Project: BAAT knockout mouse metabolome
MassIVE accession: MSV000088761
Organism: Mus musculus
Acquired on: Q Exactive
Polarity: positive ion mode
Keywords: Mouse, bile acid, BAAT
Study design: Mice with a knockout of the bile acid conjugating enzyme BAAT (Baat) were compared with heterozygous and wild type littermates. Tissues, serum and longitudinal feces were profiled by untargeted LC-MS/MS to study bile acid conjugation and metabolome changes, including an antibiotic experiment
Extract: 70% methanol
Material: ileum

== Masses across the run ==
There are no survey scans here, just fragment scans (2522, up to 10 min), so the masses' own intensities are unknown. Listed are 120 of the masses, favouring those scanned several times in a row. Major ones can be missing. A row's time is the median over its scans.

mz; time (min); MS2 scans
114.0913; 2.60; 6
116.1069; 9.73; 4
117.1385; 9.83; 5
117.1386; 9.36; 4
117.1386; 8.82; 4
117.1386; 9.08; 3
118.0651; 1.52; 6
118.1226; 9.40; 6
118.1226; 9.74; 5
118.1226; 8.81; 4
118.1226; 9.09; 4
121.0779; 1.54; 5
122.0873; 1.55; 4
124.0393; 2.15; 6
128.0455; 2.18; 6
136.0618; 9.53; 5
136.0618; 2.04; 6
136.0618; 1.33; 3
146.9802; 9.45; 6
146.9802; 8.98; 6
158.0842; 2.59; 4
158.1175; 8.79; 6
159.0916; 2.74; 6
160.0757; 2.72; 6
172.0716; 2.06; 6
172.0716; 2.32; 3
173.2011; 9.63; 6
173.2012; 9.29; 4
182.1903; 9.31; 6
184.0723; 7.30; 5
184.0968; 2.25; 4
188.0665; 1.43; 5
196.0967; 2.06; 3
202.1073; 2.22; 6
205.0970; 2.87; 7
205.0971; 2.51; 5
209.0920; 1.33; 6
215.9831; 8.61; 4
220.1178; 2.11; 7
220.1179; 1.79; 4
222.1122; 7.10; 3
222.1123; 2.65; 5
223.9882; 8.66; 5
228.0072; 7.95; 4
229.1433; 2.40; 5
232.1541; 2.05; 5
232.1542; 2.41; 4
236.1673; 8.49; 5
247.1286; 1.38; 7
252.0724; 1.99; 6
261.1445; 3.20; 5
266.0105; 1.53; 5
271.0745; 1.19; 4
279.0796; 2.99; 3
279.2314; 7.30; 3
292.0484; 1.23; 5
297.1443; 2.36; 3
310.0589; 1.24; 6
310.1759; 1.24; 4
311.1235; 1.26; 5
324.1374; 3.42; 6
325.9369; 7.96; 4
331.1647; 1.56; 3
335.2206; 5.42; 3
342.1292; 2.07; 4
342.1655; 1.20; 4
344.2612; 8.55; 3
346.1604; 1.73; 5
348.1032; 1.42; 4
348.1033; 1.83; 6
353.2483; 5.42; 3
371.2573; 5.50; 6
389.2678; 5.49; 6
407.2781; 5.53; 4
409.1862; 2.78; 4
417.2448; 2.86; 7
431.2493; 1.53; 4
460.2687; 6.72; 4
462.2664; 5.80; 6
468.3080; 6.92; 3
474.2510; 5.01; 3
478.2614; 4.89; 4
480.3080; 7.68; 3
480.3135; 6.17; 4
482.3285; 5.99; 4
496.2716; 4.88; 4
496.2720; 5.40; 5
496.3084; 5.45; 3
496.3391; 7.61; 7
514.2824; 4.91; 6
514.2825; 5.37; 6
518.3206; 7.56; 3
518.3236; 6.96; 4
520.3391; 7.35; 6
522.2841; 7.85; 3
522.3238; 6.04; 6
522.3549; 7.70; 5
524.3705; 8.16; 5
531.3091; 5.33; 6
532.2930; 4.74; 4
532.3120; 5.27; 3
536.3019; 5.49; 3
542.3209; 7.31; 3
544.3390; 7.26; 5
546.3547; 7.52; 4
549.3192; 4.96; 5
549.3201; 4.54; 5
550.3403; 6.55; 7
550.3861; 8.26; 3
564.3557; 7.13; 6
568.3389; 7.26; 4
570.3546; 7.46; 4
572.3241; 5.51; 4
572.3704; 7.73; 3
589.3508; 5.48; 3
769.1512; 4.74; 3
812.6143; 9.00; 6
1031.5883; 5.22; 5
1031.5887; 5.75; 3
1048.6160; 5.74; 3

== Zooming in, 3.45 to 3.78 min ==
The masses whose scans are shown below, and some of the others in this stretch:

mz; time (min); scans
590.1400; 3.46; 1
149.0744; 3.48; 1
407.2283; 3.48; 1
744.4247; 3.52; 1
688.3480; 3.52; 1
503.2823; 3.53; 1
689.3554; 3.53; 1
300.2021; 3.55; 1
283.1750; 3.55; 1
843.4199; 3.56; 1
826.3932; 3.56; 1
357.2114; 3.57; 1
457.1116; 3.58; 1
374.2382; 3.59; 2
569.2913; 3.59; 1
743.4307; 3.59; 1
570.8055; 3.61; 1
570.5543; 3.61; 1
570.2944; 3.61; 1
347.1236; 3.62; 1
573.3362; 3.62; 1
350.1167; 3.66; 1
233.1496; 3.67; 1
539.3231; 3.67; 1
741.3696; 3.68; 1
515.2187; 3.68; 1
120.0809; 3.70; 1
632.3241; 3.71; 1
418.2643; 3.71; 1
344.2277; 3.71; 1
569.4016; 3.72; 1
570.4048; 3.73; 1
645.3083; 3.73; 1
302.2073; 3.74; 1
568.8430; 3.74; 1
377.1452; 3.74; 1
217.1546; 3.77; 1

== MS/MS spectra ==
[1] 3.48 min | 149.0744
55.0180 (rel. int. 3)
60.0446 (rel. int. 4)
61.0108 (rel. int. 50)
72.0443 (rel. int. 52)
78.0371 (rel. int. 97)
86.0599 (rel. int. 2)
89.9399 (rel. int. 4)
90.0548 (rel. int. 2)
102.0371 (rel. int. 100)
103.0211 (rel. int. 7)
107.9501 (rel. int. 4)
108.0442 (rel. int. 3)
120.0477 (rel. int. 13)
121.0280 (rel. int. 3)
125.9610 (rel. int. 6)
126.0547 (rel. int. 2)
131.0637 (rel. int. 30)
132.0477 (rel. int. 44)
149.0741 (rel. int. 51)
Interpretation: Ion formula C5H13N2OS+; adduct and structure open.
Annotated peaks:
- 149.0741 precursor
- 132.0477 C5H10NOS+ (loss of NH3)
- 131.0637 C5H11N2S+ (loss of H2O)
- 120.0477 C4H10NOS+ (loss of CH3N)
- 103.0211 C4H7OS+ (loss of CH6N2)
- 102.0371 C4H8NS+ (loss of CH5NO)
- 78.0371 C2H8NS+ (loss of C3H5NO)
- 72.0443 C3H6NO+ (loss of C2H7NS)
- 61.0108 C2H5S+ (loss of C3H8N2O)
- 60.0446 C2H6NO+ (loss of C3H7NS)

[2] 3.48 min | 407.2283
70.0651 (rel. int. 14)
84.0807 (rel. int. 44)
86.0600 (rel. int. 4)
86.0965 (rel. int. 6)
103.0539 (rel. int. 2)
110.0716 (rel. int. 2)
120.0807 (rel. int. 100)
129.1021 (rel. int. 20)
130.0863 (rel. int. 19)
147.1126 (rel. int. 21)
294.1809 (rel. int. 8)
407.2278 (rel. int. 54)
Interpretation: Ion C20H31N4O5+, likely [M+H]+ of C20H30N4O5; structure open.
Possible structures for C20H30N4O5 [M+H]+ (probability):
- CC(=O)NC(C)C(=O)NC(Cc1ccccc1)C(=O)NC(CCCCN)C(=O)O (in silico): 0.22
- other: 0.78
Annotated peaks:
- 407.2278 precursor
- 294.1809 C15H24N3O3+
- 147.1126 C6H15N2O2+
- 130.0863 C6H12NO2+
- 129.1021 C6H13N2O+
- 120.0807 C8H10N+
- 86.0965 C5H12N+
- 84.0807 C5H10N+
- 70.0651 C4H8N+

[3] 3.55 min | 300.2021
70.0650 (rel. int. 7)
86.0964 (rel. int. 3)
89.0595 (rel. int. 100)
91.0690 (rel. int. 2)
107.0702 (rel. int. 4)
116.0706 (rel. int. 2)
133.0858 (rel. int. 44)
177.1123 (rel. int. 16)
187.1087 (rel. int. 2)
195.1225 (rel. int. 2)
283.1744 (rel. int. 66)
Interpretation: C12H26O7, seen as [M+NH4]+; assigned to Hexaethylene glycol, OCCOCCOCCOCCOCCOCCO.
Possible structures for C12H26O7 [M+NH4]+ (probability):
- Hexaethylene glycol, OCCOCCOCCOCCOCCOCCO: 0.94
- other: 0.06
Annotated peaks:
- 283.1744 C12H27O7+ (loss of NH3)
- 133.0858 C6H13O3+ from *CCOCCOCCO
- 89.0595 C4H9O2+ from *CCOCCO

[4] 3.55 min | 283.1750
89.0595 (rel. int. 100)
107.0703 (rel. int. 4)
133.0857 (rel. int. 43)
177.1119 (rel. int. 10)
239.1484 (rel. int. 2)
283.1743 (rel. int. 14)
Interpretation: Comes out with scan 3, and together they fit one molecule, C12H26O7, as [M+NH4]+ there and [M+H]+ here. [M+H]+ of C12H26O7, probably Hexaethylene glycol, OCCOCCOCCOCCOCCOCCO. Likely class: Organooxygen compounds.
Possible structures for C12H26O7 [M+H]+ (probability):
- Hexaethylene glycol, OCCOCCOCCOCCOCCOCCO: 0.83
- other: 0.17
Annotated peaks:
- 283.1743 precursor
- 177.1119 C8H17O4+ from *CCOCCOCCOCCO
- 133.0857 C6H13O3+ from *CCOCCOCCO
- 107.0703 C4H11O3+ from *OCCOCCO
- 89.0595 C4H9O2+ from *CCOCCO

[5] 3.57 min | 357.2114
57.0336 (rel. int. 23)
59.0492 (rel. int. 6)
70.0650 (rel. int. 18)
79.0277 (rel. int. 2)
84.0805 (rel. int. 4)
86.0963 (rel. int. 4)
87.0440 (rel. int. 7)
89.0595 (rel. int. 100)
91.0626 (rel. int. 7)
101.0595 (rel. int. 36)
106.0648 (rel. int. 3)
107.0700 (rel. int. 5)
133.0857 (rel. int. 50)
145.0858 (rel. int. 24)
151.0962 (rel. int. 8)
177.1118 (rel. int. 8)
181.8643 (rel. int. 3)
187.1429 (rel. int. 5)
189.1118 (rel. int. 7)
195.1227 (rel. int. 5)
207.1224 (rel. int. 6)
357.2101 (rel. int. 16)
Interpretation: Fragments with one fitting formula: 151.0962 C6H15O4+, 145.0858 C7H13O3+, 133.0857 C6H13O3+, 101.0595 C5H9O2+, 89.0595 C4H9O2+, 87.0440 C4H7O2+, 70.0650 C4H8N+, 59.0492 C3H7O+, 57.0336 C3H5O+.

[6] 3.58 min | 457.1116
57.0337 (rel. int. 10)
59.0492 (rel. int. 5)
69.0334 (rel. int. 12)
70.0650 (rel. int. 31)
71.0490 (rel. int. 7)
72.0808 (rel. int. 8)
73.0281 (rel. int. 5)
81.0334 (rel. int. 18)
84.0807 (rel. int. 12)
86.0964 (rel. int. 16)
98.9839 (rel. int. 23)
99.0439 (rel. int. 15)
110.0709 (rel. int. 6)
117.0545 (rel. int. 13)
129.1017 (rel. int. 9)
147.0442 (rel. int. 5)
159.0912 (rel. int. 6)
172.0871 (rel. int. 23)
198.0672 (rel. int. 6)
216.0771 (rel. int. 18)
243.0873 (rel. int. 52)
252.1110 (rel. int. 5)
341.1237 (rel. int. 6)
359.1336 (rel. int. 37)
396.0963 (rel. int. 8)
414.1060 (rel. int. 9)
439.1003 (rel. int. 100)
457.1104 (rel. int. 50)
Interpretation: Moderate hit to flavin mononucleotide, O=c1nc2n(CC(O)C(O)C(O)COP(=O)(O)O)c3cc(C)c(C)cc3nc-2c(=O)[nH]1; C17H21N4O9P as [M+H]+. The formula is firmer than the structure.
Annotated peaks:
- 457.1104 precursor
- 439.1003 C17H20N4O8P+ (loss of H2O)
- 414.1060 C16H21N3O8P+ (loss of HNCO)
- 396.0963 C16H19N3O7P+ (loss of CH3NO2)
- 359.1336 C17H19N4O5+ (loss of H3PO4)
- 243.0873 C12H11N4O2+
- 216.0771 C11H10N3O2+
- 172.0871 C10H10N3+
- 117.0545 C5H9O3+
- 99.0439 C5H7O2+
- 98.9839 H4O4P+
- 84.0807 C5H10N+
- 81.0334 C5H5O+
- 72.0808 C4H10N+
- 71.0490 C4H7O+
- 70.0650 C4H8N+
- 69.0334 C4H5O+
- 59.0492 C3H7O+
- 57.0337 C3H5O+

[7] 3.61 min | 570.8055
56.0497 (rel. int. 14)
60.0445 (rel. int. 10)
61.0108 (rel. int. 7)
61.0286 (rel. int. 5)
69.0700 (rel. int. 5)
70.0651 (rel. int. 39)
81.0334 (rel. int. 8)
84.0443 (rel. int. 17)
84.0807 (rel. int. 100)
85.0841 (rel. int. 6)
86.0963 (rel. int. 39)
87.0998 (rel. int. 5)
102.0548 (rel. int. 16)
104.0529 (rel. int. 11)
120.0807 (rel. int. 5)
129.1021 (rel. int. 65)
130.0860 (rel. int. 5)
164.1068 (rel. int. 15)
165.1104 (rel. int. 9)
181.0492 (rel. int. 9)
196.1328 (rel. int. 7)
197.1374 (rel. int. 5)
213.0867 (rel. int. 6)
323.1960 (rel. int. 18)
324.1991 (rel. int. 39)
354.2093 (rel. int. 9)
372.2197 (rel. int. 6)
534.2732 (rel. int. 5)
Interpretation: Fragments with one fitting formula: 164.1068 C10H14NO+, 129.1021 C6H13N2O+, 120.0807 C8H10N+, 102.0548 C4H8NO2+, 86.0963 C5H12N+, 84.0807 C5H10N+, 84.0443 C4H6NO+, 81.0334 C5H5O+, 70.0651 C4H8N+, 69.0700 C5H9+, 61.0286 C2H5O2+, 60.0445 C2H6NO+, 56.0497 C3H6N+.

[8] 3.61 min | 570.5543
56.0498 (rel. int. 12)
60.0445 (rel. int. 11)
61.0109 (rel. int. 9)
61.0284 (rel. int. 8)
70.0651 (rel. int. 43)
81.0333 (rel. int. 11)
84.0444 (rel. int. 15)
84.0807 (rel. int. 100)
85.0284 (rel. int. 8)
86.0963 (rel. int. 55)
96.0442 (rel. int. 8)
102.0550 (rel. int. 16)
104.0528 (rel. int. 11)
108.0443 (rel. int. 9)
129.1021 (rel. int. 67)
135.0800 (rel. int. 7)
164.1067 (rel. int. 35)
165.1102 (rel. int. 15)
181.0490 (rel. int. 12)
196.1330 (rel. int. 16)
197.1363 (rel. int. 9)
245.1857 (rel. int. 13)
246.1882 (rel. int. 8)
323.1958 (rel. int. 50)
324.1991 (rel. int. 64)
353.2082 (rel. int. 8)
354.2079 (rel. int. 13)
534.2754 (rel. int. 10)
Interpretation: Fragments with one fitting formula: 164.1067 C10H14NO+, 135.0800 C9H11O+, 129.1021 C6H13N2O+, 108.0443 C6H6NO+, 102.0550 C4H8NO2+, 96.0442 C5H6NO+, 86.0963 C5H12N+, 85.0284 C4H5O2+, 84.0807 C5H10N+, 84.0444 C4H6NO+, 81.0333 C5H5O+, 70.0651 C4H8N+, 61.0284 C2H5O2+, 60.0445 C2H6NO+, 56.0498 C3H6N+.

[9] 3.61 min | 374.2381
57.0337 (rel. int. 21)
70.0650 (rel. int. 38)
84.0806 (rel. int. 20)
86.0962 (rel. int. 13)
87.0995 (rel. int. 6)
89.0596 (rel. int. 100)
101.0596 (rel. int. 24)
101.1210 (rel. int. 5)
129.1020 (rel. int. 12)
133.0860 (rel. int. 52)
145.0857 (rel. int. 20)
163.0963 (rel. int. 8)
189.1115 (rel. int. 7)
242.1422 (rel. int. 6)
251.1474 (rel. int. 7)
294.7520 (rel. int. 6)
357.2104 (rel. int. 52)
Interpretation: Ion formula C15H36NO9+; adduct and structure open.
Annotated peaks:
- 357.2104 C15H33O9+ (loss of NH3)
- 189.1115 C9H17O4+
- 163.0963 C7H15O4+
- 145.0857 C7H13O3+
- 133.0860 C6H13O3+
- 101.0596 C5H9O2+
- 89.0596 C4H9O2+
- 57.0337 C3H5O+

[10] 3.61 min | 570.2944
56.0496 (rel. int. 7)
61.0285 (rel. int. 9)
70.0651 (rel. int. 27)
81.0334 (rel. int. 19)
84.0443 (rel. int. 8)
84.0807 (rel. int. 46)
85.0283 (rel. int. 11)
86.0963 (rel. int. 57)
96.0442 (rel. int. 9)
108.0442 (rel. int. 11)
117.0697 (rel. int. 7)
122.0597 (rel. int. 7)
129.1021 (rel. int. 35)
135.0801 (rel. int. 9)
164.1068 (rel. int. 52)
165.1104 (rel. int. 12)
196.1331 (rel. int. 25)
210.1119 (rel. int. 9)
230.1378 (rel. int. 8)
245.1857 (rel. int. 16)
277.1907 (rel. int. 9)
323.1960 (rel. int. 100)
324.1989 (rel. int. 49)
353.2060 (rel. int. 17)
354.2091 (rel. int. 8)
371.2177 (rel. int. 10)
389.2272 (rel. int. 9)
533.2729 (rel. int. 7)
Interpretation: Ranked ion formulas (unconfirmed): C26H44N5O7S+ 0.09. Fragments with one fitting formula: 164.1068 C10H14NO+, 135.0801 C9H11O+, 129.1021 C6H13N2O+, 122.0597 C7H8NO+, 117.0697 C9H9+, 108.0442 C6H6NO+, 96.0442 C5H6NO+, 86.0963 C5H12N+, 85.0283 C4H5O2+, 84.0807 C5H10N+, 84.0443 C4H6NO+, 81.0334 C5H5O+, 70.0651 C4H8N+, 61.0285 C2H5O2+, 56.0496 C3H6N+.

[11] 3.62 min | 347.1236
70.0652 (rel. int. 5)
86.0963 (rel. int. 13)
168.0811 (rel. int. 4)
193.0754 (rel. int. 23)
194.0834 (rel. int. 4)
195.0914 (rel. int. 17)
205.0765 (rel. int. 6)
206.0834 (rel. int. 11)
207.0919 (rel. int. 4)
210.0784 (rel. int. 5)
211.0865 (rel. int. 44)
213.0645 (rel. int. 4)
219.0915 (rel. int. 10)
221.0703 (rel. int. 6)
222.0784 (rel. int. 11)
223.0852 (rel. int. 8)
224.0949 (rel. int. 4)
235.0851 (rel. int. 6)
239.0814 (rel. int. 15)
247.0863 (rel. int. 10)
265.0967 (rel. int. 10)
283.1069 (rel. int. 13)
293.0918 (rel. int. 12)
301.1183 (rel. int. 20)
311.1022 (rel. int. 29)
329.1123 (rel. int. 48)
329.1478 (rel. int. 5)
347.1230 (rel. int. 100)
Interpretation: Ion C17H19N2O6+, likely [M+H]+ of C17H18N2O6; structure open.
Possible structures for C17H18N2O6 [M+H]+ (probability):
- O=C(O)c1cc2c([nH]c3ccccc32)c(C(O)CC(O)C(O)CO)n1 (in silico): 0.18
- other: 0.82
Annotated peaks:
- 347.1230 precursor
- 329.1123 C17H17N2O5+ (loss of H2O)
- 311.1022 C17H15N2O4+ (loss of 2 H2O)
- 301.1183 C16H17N2O4+ (loss of CH2O2)
- 293.0918 C17H13N2O3+ (loss of 3 H2O)
- 283.1069 C16H15N2O3+ (loss of CH2O2 + H2O)
- 265.0967 C16H13N2O2+
- 247.0863 C16H11N2O+
- 239.0814 C14H11N2O2+
- 222.0784 C14H10N2O+•
- 221.0703 C14H9N2O+
- 219.0915 C15H11N2+
- 211.0865 C13H11N2O+
- 210.0784 C13H10N2O+•
- 207.0919 C14H11N2+
- 206.0834 C14H10N2+•
- 205.0765 C14H9N2+
- 195.0914 C13H11N2+
- 193.0754 C13H9N2+
- 168.0811 C12H10N+
- 86.0963 C5H12N+
- 70.0652 C4H8N+

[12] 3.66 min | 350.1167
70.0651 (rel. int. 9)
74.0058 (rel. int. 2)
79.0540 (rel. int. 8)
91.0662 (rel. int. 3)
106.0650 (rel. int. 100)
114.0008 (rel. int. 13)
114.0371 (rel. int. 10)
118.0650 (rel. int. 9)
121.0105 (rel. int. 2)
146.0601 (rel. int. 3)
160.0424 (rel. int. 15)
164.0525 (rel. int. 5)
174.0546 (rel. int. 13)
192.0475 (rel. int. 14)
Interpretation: [M+H]+, C16H19N3O4S, O=C1C(NC(=O)C(N)c2ccccc2)C2SC(C)(C)C(C(=O)O)N12, Ampicillin [level 2].
Annotated peaks:
- 192.0475 C10H10NOS+
- 174.0546 C10H8NO2+
- 164.0525 C9H10NS+
- 160.0424 C6H10NO2S+
- 146.0601 C9H8NO+
- 121.0105 C7H5S+
- 118.0650 C8H8N+
- 114.0371 C5H8NS+
- 114.0008 C4H4NOS+
- 106.0650 C7H8N+ from *C(N)c1ccccc1
- 79.0540 C6H7+ from *c1ccccc1
- 74.0058 C2H4NS+
- 70.0651 C4H8N+

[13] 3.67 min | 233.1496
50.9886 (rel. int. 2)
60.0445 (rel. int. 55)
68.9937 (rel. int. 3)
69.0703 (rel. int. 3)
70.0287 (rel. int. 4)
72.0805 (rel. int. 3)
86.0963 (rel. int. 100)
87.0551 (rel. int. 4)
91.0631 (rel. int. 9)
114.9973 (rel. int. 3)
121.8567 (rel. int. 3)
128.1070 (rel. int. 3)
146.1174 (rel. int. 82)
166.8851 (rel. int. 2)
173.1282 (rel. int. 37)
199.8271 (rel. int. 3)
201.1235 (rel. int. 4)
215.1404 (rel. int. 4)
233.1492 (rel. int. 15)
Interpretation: Ion C10H21N2O4+, likely [M+H]+ of C10H20N2O4; structure open. Likely class: Carboxylic acids and derivatives.
Possible structures for C10H20N2O4 [M+H]+ (probability):
- CCC(C)C(NC(=O)C(N)CO)C(=O)OC (in silico): 0.12
- other: 0.88
Annotated peaks:
- 233.1492 precursor
- 201.1235 C9H17N2O3+ (loss of CH4O)
- 173.1282 C8H17N2O2+ (loss of C2H4O2)
- 146.1174 C7H16NO2+ (loss of C3H5NO2)
- 87.0551 C3H7N2O+
- 86.0963 C5H12N+
- 70.0287 C3H4NO+
- 60.0445 C2H6NO+

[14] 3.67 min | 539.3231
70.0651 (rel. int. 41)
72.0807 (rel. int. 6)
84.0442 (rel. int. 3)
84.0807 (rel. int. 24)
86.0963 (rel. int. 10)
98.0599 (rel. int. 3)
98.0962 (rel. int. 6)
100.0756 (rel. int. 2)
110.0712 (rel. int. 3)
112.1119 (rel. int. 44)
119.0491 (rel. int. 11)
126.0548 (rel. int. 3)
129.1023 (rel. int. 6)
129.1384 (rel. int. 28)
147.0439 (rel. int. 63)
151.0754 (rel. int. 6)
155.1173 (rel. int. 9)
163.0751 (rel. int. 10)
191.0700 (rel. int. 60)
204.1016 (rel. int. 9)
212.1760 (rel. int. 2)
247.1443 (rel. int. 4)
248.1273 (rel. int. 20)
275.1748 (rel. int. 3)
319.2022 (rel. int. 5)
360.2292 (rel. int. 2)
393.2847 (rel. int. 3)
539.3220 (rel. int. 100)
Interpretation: Ion C30H43N4O5+, likely [M+H]+ of C30H42N4O5; structure open.
Annotated peaks:
- 539.3220 precursor
- 393.2847 C21H37N4O3+
- 319.2022 C18H27N2O3+
- 248.1273 C14H18NO3+
- 247.1443 C14H19N2O2+
- 204.1016 C12H14NO2+
- 191.0700 C11H11O3+
- 163.0751 C10H11O2+
- 155.1173 C8H15N2O+
- 151.0754 C9H11O2+
- 147.0439 C9H7O2+
- 129.1384 C7H17N2+
- 129.1023 C6H13N2O+
- 126.0548 C6H8NO2+
- 119.0491 C8H7O+
- 112.1119 C7H14N+
- 110.0712 C5H8N3+
- 98.0962 C6H12N+
- 98.0599 C5H8NO+
- 86.0963 C5H12N+
- 84.0807 C5H10N+
- 84.0442 C4H6NO+
- 72.0807 C4H10N+
- 70.0651 C4H8N+

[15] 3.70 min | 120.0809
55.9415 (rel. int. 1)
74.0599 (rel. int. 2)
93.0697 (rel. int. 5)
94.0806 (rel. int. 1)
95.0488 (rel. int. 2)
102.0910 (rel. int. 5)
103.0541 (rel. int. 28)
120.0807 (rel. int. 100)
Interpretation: Ion formula C8H10N+; adduct and structure open. May be an in-source fragment.
Annotated peaks:
- 120.0807 precursor
- 103.0541 C8H7+ (loss of NH3)
- 93.0697 C7H9+ (loss of HCN)

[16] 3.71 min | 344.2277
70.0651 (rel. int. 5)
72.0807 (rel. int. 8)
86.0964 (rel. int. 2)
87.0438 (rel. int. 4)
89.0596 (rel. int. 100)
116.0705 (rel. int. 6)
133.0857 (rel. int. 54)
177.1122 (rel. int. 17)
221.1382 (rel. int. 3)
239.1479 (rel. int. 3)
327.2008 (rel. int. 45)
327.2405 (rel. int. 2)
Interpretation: C14H30O8, seen as [M+NH4]+; assigned to heptaethylene glycol, OCCOCCOCCOCCOCCOCCOCCO.
Possible structures for C14H30O8 [M+NH4]+ (probability):
- heptaethylene glycol, OCCOCCOCCOCCOCCOCCOCCO: 0.95
- other: 0.05
Annotated peaks:
- 327.2008 C14H31O8+ (loss of NH3)
- 177.1122 C8H17O4+ from *CCOCCOCCOCCO
- 133.0857 C6H13O3+ from *CCOCCOCCO
- 89.0596 C4H9O2+ from *CCOCCO

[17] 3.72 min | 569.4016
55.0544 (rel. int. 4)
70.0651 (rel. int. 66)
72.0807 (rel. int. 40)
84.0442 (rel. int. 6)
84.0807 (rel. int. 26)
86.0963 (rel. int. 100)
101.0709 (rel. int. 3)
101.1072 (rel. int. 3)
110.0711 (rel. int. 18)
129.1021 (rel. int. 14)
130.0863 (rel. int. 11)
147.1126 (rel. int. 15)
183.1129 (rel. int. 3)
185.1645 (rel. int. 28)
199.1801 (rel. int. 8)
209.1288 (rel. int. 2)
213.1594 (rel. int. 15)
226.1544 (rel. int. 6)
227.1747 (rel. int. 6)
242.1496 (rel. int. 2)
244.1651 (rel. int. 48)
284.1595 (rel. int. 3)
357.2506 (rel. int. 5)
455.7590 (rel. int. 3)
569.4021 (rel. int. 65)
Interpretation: Ion C28H53N6O6+, likely [M+H]+ of C28H52N6O6; structure open.
Annotated peaks:
- 569.4021 precursor
- 244.1651 C11H22N3O3+
- 227.1747 C12H23N2O2+
- 226.1544 C11H20N3O2+
- 213.1594 C11H21N2O2+
- 199.1801 C11H23N2O+
- 185.1645 C10H21N2O+
- 147.1126 C6H15N2O2+
- 130.0863 C6H12NO2+
- 129.1021 C6H13N2O+
- 110.0711 C5H8N3+
- 86.0963 C5H12N+
- 84.0807 C5H10N+
- 84.0442 C4H6NO+
- 72.0807 C4H10N+
- 70.0651 C4H8N+

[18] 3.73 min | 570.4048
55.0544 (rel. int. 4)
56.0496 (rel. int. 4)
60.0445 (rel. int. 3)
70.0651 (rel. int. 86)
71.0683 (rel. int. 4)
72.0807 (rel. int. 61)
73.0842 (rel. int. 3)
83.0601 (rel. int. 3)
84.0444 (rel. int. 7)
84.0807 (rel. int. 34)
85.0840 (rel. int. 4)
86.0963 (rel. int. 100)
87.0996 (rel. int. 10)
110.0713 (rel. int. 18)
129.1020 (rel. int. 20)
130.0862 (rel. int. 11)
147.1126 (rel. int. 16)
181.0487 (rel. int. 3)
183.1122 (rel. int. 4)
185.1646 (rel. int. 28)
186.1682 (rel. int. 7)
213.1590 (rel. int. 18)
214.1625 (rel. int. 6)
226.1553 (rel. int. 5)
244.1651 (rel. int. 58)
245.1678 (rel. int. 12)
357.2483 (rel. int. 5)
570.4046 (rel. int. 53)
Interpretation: Ion C28H53N6O6+, likely [M+H]+ of C28H52N6O6; structure open. What was isolated is the M+1 isotope of that ion.

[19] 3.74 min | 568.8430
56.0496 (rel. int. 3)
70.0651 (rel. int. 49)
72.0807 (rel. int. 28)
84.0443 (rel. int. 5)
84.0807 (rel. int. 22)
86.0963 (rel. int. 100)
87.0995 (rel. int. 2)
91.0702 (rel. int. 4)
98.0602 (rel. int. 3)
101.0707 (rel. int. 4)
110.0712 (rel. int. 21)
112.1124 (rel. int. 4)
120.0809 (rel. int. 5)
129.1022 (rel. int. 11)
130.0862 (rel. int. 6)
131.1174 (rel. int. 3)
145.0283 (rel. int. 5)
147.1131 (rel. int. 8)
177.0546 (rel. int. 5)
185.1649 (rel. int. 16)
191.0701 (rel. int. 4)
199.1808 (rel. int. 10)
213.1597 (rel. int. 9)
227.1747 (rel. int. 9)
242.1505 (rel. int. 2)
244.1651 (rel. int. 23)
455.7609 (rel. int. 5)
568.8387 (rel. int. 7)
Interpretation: Fragments with one fitting formula: 147.1131 C6H15N2O2+, 130.0862 C6H12NO2+, 129.1022 C6H13N2O+, 110.0712 C5H8N3+, 86.0963 C5H12N+, 84.0807 C5H10N+, 72.0807 C4H10N+, 70.0651 C4H8N+.

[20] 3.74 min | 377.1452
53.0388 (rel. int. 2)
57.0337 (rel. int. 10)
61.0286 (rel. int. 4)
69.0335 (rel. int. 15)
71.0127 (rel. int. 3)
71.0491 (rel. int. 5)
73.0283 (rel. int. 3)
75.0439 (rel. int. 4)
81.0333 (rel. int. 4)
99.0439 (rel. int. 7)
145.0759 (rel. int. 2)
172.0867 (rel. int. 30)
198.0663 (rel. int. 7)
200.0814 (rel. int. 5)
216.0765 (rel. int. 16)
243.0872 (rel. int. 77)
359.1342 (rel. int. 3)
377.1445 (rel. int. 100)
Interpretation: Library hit: Riboflavin; C17H20N4O6; [M+H]+; Cc1cc2nc3c(=O)[nH]c(=O)nc-3n(CC(O)C(O)C(O)CO)c2cc1C.
Annotated peaks:
- 377.1445 precursor
- 359.1342 C17H19N4O5+ (loss of H2O)
- 243.0872 C12H11N4O2+ from *n1c2nc(=O)[nH]c(=O)c-2nc2cc(C)c(C)cc21
- 216.0765 C11H10N3O2+
- 200.0814 C11H10N3O+
- 198.0663 C11H8N3O+
- 172.0867 C10H10N3+
- 99.0439 C5H7O2+
- 81.0333 C5H5O+
- 75.0439 C3H7O2+
- 73.0283 C3H5O2+
- 71.0491 C4H7O+
- 71.0127 C3H3O2+
- 69.0335 C4H5O+
- 61.0286 C2H5O2+
- 57.0337 C3H5O+
- 53.0388 C4H5+

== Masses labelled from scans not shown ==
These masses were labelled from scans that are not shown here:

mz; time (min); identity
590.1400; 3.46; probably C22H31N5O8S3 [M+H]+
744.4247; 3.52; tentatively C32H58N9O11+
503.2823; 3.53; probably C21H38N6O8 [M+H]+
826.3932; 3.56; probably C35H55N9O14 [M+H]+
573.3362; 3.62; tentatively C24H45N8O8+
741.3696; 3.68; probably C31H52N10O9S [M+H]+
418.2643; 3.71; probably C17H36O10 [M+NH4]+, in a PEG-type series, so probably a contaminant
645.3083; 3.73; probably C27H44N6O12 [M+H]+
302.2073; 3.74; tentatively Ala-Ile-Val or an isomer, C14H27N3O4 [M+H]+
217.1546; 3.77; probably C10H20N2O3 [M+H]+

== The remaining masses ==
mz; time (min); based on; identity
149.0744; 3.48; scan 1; C5H13N2OS+
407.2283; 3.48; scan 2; probably C20H30N4O5 [M+H]+
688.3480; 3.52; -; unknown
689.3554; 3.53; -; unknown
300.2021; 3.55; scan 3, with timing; probably [M+NH4]+ of the molecule that gives 283.1750 (likely Hexaethylene glycol), usually a lab contaminant
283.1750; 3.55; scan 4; likely Hexaethylene glycol, C12H26O7 [M+H]+, usually a lab contaminant
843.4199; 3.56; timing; probably [M+NH4]+ of the molecule that gives 826.3932 (C35H55N9O14)
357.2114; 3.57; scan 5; unknown
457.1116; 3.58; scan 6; tentatively flavin mononucleotide or an isomer, C17H21N4O9P [M+H]+
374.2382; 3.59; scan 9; C15H36NO9+, in a PEG-type series, so probably a contaminant
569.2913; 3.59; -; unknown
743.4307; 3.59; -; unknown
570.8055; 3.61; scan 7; unknown
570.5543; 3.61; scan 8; unknown
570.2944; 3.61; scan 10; unknown
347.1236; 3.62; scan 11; probably C17H18N2O6 [M+H]+
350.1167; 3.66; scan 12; putatively Ampicillin, C16H19N3O4S [M+H]+
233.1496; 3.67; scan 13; probably C10H20N2O4 [M+H]+
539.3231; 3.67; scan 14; probably C30H42N4O5 [M+H]+
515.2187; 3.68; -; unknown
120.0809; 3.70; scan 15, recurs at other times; C8H10N+ (perhaps background, or a peak's tail)
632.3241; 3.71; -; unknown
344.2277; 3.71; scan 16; heptaethylene glycol, C14H30O8 [M+NH4]+, usually a lab contaminant
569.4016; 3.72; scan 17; probably C28H52N6O6 [M+H]+
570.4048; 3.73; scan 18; perhaps an isotope peak of C28H53N6O6+
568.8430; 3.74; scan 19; unknown
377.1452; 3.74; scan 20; putatively Riboflavin, C17H20N4O6 [M+H]+

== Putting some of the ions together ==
- At 3.55 min, 2 masses probably come from one molecule, likely Hexaethylene glycol (C12H26O7), usually a lab contaminant: 283.1750 [M+H]+ and 300.2021 [M+NH4]+.
- At 3.56 min, 2 masses probably come from one molecule, C35H55N9O14: 826.3932 [M+H]+ and 843.4199 [M+NH4]+.